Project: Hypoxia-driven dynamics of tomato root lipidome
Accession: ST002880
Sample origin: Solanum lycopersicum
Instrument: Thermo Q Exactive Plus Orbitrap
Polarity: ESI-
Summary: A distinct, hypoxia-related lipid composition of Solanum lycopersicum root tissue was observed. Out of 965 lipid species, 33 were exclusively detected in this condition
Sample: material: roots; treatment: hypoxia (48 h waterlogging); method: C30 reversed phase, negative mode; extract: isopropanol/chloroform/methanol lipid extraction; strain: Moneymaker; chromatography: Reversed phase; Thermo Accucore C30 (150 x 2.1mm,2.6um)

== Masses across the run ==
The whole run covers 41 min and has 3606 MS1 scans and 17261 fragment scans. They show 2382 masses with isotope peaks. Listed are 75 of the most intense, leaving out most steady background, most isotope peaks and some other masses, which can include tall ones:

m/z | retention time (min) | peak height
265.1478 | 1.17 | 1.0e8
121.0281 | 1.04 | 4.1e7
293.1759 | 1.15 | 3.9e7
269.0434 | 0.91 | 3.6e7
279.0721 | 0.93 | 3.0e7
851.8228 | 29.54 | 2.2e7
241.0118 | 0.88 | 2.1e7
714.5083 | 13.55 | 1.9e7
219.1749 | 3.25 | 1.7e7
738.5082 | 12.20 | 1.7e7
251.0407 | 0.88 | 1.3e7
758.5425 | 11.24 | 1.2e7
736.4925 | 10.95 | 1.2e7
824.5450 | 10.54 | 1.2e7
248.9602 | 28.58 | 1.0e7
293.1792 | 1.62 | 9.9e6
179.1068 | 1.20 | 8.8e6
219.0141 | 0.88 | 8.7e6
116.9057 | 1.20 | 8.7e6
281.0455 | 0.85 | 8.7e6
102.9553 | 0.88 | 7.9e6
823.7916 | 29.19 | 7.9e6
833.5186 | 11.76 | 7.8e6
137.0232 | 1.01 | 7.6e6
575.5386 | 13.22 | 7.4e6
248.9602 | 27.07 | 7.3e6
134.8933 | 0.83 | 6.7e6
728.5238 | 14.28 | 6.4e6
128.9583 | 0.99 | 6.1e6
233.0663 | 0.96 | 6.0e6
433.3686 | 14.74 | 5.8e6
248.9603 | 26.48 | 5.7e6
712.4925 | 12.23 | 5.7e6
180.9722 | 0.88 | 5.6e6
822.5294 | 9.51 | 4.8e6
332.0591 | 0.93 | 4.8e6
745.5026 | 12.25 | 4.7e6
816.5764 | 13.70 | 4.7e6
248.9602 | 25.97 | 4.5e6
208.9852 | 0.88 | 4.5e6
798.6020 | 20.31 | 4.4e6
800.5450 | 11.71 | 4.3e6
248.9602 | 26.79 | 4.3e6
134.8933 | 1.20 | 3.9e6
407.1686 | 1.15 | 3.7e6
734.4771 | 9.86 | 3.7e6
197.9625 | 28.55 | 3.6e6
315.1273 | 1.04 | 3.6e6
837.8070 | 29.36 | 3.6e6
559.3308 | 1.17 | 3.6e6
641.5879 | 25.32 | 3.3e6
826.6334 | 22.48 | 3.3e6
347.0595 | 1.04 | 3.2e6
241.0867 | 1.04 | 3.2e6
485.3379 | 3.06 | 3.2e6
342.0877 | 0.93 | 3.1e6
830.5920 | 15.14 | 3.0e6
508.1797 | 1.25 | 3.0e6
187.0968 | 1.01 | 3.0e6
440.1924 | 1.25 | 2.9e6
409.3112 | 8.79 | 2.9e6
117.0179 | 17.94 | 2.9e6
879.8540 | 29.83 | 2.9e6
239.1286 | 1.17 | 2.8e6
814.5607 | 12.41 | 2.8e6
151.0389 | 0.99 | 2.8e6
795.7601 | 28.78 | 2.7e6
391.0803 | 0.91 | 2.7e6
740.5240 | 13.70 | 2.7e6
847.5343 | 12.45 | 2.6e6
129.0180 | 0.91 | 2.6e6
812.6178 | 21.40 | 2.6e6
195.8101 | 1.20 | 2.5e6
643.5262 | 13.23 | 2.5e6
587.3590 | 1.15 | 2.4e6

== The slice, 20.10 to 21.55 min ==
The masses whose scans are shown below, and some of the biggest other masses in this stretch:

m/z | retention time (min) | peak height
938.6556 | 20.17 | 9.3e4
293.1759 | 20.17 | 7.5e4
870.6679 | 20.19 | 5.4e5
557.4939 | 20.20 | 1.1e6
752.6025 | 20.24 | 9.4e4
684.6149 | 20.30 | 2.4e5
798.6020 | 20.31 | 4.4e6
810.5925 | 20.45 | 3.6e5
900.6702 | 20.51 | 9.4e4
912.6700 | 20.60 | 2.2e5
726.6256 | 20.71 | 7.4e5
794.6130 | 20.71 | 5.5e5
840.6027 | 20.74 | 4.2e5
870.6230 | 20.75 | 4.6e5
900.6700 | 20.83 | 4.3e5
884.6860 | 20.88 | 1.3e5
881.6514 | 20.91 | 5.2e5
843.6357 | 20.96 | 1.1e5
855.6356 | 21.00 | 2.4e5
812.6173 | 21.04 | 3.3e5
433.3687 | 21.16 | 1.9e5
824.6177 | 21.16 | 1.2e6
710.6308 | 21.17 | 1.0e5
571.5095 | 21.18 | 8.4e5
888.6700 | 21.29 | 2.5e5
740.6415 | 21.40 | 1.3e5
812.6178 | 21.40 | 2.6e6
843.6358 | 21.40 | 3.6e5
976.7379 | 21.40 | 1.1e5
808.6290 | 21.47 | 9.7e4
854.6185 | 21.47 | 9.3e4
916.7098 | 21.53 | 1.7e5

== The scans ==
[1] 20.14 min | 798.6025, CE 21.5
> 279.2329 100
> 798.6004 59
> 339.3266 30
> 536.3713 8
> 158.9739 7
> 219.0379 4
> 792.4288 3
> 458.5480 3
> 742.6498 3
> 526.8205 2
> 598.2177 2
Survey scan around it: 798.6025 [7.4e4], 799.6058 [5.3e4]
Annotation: Ion C45H85NO8P-, likely [M-H]- of C45H86NO8P; structure open. Estimated probability 0.97. Class: Glycerophospholipids.
Annotated peaks: m/z 798.6004 C45H85NO8P- precursor | m/z 536.3713 C27H55NO7P- | m/z 339.3266 C22H43O2- | m/z 279.2329 C18H31O2-

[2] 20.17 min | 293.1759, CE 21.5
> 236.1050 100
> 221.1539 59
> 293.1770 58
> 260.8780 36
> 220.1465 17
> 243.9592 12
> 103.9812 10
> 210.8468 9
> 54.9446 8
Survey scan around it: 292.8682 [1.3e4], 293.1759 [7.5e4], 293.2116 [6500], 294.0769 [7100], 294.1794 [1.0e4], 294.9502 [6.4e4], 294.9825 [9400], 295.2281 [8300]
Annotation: Ion C17H25O4-, likely [M-H]- of C17H26O4; structure open. Estimated probability 0.97.
Possible structures for C17H26O4 [M-H]- (probability): CC(C)(C)C1=CC(O)(CCC(=O)O)C=C(C(C)(C)C)C1=O, p=36% | CCOC(=O)C1=CC(O)(C(C)(C)C)C(=O)C(C(C)(C)C)=C1, p=4% | (3,5-ditert-butyl-4-hydroxyphenyl) 3-hydroxypropanoate, CC(C)(C)c1cc(OC(=O)CCO)cc(C(C)(C)C)c1O, p=4% | other, p=56%
Annotated peaks: m/z 293.1770 C17H25O4- precursor | m/z 236.1050 C13H16O4-• | m/z 221.1539 C14H21O2- (C3H4O2 lost) | m/z 220.1465 C14H20O2-•

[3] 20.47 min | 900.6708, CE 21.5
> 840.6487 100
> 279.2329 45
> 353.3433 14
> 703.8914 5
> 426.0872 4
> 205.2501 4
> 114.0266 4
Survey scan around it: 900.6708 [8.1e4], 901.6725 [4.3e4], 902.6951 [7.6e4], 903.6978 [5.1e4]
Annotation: PC 18:2_23:0, C49H94NO8P, [M+HCOO]-; phosphatidylcholine by its class-specific fragments.
Annotated peaks: m/z 840.6487 C48H91NO8P- (C2H4O2 lost) | m/z 353.3433 C23H45O2- | m/z 279.2329 C18H31O2-

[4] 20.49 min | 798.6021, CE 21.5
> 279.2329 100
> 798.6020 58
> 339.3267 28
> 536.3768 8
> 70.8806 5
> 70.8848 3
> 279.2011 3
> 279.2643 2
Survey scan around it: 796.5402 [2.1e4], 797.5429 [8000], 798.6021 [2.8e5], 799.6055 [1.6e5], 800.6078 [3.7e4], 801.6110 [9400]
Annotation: Ion C45H85NO8P-, likely [M-H]- of C45H86NO8P; structure open. Estimated probability 0.97. Class: Glycerophospholipids.
Annotated peaks: m/z 798.6020 C45H85NO8P- precursor | m/z 339.3267 C22H43O2- | m/z 279.2329 C18H31O2-

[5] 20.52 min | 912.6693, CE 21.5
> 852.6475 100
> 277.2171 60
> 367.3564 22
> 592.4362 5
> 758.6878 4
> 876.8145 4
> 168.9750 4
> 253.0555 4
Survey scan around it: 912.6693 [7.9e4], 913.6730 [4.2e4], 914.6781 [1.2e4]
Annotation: The fragments point to phosphatidylcholine: PC 18:3_24:0, C50H94NO8P, [M+HCOO]-.
Annotated peaks: m/z 852.6475 C49H91NO8P- (C2H4O2 lost) | m/z 592.4362 C31H63NO7P- | m/z 277.2171 C18H29O2-

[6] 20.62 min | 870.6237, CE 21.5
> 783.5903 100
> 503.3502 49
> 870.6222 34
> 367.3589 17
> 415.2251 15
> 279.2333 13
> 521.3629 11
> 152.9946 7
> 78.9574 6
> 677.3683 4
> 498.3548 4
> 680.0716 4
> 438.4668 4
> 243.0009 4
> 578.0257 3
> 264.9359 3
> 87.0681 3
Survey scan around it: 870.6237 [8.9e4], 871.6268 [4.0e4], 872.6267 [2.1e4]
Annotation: Ion C48H89NO10P-, likely [M-H]- of C48H90NO10P; structure open. Estimated probability 0.99. Class: Glycerophospholipids.
Annotated peaks: m/z 870.6222 C48H89NO10P- precursor | m/z 783.5903 C45H84O8P- (C3H5NO2 lost) | m/z 521.3629 C30H52NO4P-• | m/z 503.3502 C27H52O6P- | m/z 415.2251 C21H36O6P- | m/z 367.3589 C24H47O2- | m/z 279.2333 C18H31O2-

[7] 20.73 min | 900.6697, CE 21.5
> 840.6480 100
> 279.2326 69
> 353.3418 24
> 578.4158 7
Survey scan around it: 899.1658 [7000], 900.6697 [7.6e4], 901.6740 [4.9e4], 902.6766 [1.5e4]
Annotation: Ion C50H95NO10P-, likely [M+HCOO]- of C49H94NO8P; structure open. Estimated probability 0.99. Class: Glycerophospholipids.
Annotated peaks: m/z 840.6480 C48H91NO8P- (C2H4O2 lost) | m/z 353.3418 C23H45O2- | m/z 279.2326 C18H31O2-

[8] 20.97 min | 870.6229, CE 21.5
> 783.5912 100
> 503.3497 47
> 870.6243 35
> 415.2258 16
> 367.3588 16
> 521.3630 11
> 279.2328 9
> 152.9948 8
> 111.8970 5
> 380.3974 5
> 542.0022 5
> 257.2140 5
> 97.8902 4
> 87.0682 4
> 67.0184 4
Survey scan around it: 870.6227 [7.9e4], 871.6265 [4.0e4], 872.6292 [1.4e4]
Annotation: Composition C48H89NO10P-; not identified further. Estimated probability 0.99. Class: Glycerophospholipids.
Annotated peaks: m/z 870.6243 C48H89NO10P- precursor | m/z 783.5912 C45H84O8P- (C3H5NO2 lost) | m/z 521.3630 C30H52NO4P-• | m/z 503.3497 C27H52O6P- | m/z 415.2258 C21H36O6P- | m/z 367.3588 C24H47O2- | m/z 279.2328 C18H31O2- | m/z 152.9948 C3H6O5P- | m/z 67.0184 C4H3O-

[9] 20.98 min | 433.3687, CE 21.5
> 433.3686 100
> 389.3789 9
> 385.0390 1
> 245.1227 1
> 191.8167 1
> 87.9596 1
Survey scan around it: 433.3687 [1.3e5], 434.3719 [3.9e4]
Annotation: Composition C28H49O3-; not identified further. Estimated probability 0.97.
Annotated peaks: m/z 433.3686 C28H49O3- precursor | m/z 389.3789 C27H49O- (CO2 lost)

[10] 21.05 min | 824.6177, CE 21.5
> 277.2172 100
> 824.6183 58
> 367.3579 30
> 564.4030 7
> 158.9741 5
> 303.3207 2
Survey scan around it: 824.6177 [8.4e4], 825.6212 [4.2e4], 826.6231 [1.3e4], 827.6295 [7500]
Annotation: Ion C47H87NO8P-, likely [M-H]- of C47H88NO8P; structure open. Estimated probability 1.00. Class: Glycerophospholipids.
Annotated peaks: m/z 824.6183 C47H87NO8P- precursor | m/z 564.4030 C29H59NO7P- | m/z 367.3579 C24H47O2- | m/z 277.2172 C18H29O2-

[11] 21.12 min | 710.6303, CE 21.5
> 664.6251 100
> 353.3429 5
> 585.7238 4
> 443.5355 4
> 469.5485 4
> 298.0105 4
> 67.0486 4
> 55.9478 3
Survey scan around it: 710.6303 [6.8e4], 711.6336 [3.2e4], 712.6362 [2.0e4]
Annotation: Composition C43H84NO6-; not identified further. Estimated probability 0.96.
Annotated peaks: m/z 664.6251 C42H82NO4- (CH2O2 lost) | m/z 353.3429 C23H45O2-

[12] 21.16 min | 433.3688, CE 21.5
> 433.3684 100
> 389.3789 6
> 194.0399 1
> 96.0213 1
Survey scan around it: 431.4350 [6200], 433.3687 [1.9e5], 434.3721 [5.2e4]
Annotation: Composition C28H49O3-; not identified further. Estimated probability 0.97.
Annotated peaks: m/z 433.3684 C28H49O3- precursor | m/z 389.3789 C27H49O- (CO2 lost) | m/z 96.0213 C5H4O2-•

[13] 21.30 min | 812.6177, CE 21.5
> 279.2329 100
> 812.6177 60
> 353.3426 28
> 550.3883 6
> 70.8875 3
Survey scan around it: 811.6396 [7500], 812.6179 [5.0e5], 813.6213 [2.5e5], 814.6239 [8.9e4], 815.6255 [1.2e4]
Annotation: [M-H]- of PE 18:2_23:0, C46H88NO8P (rule-based lipid annotation).
Annotated peaks: m/z 812.6177 C46H87NO8P- precursor | m/z 550.3883 C28H57NO7P- | m/z 353.3426 C23H45O2- | m/z 279.2329 C18H31O2-

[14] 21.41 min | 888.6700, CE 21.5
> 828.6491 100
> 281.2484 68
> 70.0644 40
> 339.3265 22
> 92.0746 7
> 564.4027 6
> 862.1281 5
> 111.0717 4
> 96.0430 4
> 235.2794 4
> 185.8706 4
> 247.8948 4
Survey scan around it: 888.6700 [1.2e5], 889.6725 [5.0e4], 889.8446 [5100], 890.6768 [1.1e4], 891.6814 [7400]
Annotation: phosphatidylcholine; PC 18:1_22:0; C48H94NO8P; [M+HCOO]-.
Annotated peaks: m/z 828.6491 C47H91NO8P- (C2H4O2 lost) | m/z 564.4027 C29H59NO7P- | m/z 339.3265 C22H43O2- | m/z 281.2484 C18H33O2-

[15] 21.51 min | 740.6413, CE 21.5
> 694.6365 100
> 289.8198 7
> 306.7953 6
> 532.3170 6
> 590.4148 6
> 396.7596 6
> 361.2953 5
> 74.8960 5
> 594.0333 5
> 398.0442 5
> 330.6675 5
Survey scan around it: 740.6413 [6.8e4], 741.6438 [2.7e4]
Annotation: Composition C44H86NO7-; not identified further. Estimated probability 0.96. Class: Sphingolipids.
Annotated peaks: m/z 694.6365 C43H84NO5- (CH2O2 lost) | m/z 361.2953 C20H41O5-

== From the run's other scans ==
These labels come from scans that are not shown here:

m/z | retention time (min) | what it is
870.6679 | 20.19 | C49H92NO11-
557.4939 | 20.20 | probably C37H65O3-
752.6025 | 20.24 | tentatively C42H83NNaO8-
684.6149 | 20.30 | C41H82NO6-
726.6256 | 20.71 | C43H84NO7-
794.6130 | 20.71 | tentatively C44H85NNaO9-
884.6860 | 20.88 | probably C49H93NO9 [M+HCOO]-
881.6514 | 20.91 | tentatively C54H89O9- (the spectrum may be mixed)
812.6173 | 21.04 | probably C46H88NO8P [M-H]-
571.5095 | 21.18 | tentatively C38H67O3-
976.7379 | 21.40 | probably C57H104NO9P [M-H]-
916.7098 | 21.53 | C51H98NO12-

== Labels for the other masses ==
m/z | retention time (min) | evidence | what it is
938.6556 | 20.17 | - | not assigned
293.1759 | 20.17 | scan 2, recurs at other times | probably C17H26O4 [M-H]- (perhaps background, or a peak's tail)
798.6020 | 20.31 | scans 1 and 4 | probably C45H86NO8P [M-H]-
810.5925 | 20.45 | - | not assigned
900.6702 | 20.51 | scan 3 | PC 18:2_23:0, C49H94NO8P [M+HCOO]-
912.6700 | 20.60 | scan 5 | PC 18:3_24:0, C50H94NO8P [M+HCOO]-
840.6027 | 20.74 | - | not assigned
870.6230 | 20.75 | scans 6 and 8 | probably C48H90NO10P [M-H]-
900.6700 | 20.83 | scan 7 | probably C49H94NO8P [M+HCOO]-
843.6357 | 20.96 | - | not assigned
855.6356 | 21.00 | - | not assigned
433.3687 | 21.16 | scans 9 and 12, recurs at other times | C28H49O3- (perhaps background, or a peak's tail)
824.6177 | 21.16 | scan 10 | probably C47H88NO8P [M-H]-
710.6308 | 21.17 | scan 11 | C43H84NO6-
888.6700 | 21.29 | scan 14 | PC 18:1_22:0, C48H94NO8P [M+HCOO]-
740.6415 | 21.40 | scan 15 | C44H86NO7-
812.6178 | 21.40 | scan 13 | PE 18:2_23:0, C46H88NO8P [M-H]-
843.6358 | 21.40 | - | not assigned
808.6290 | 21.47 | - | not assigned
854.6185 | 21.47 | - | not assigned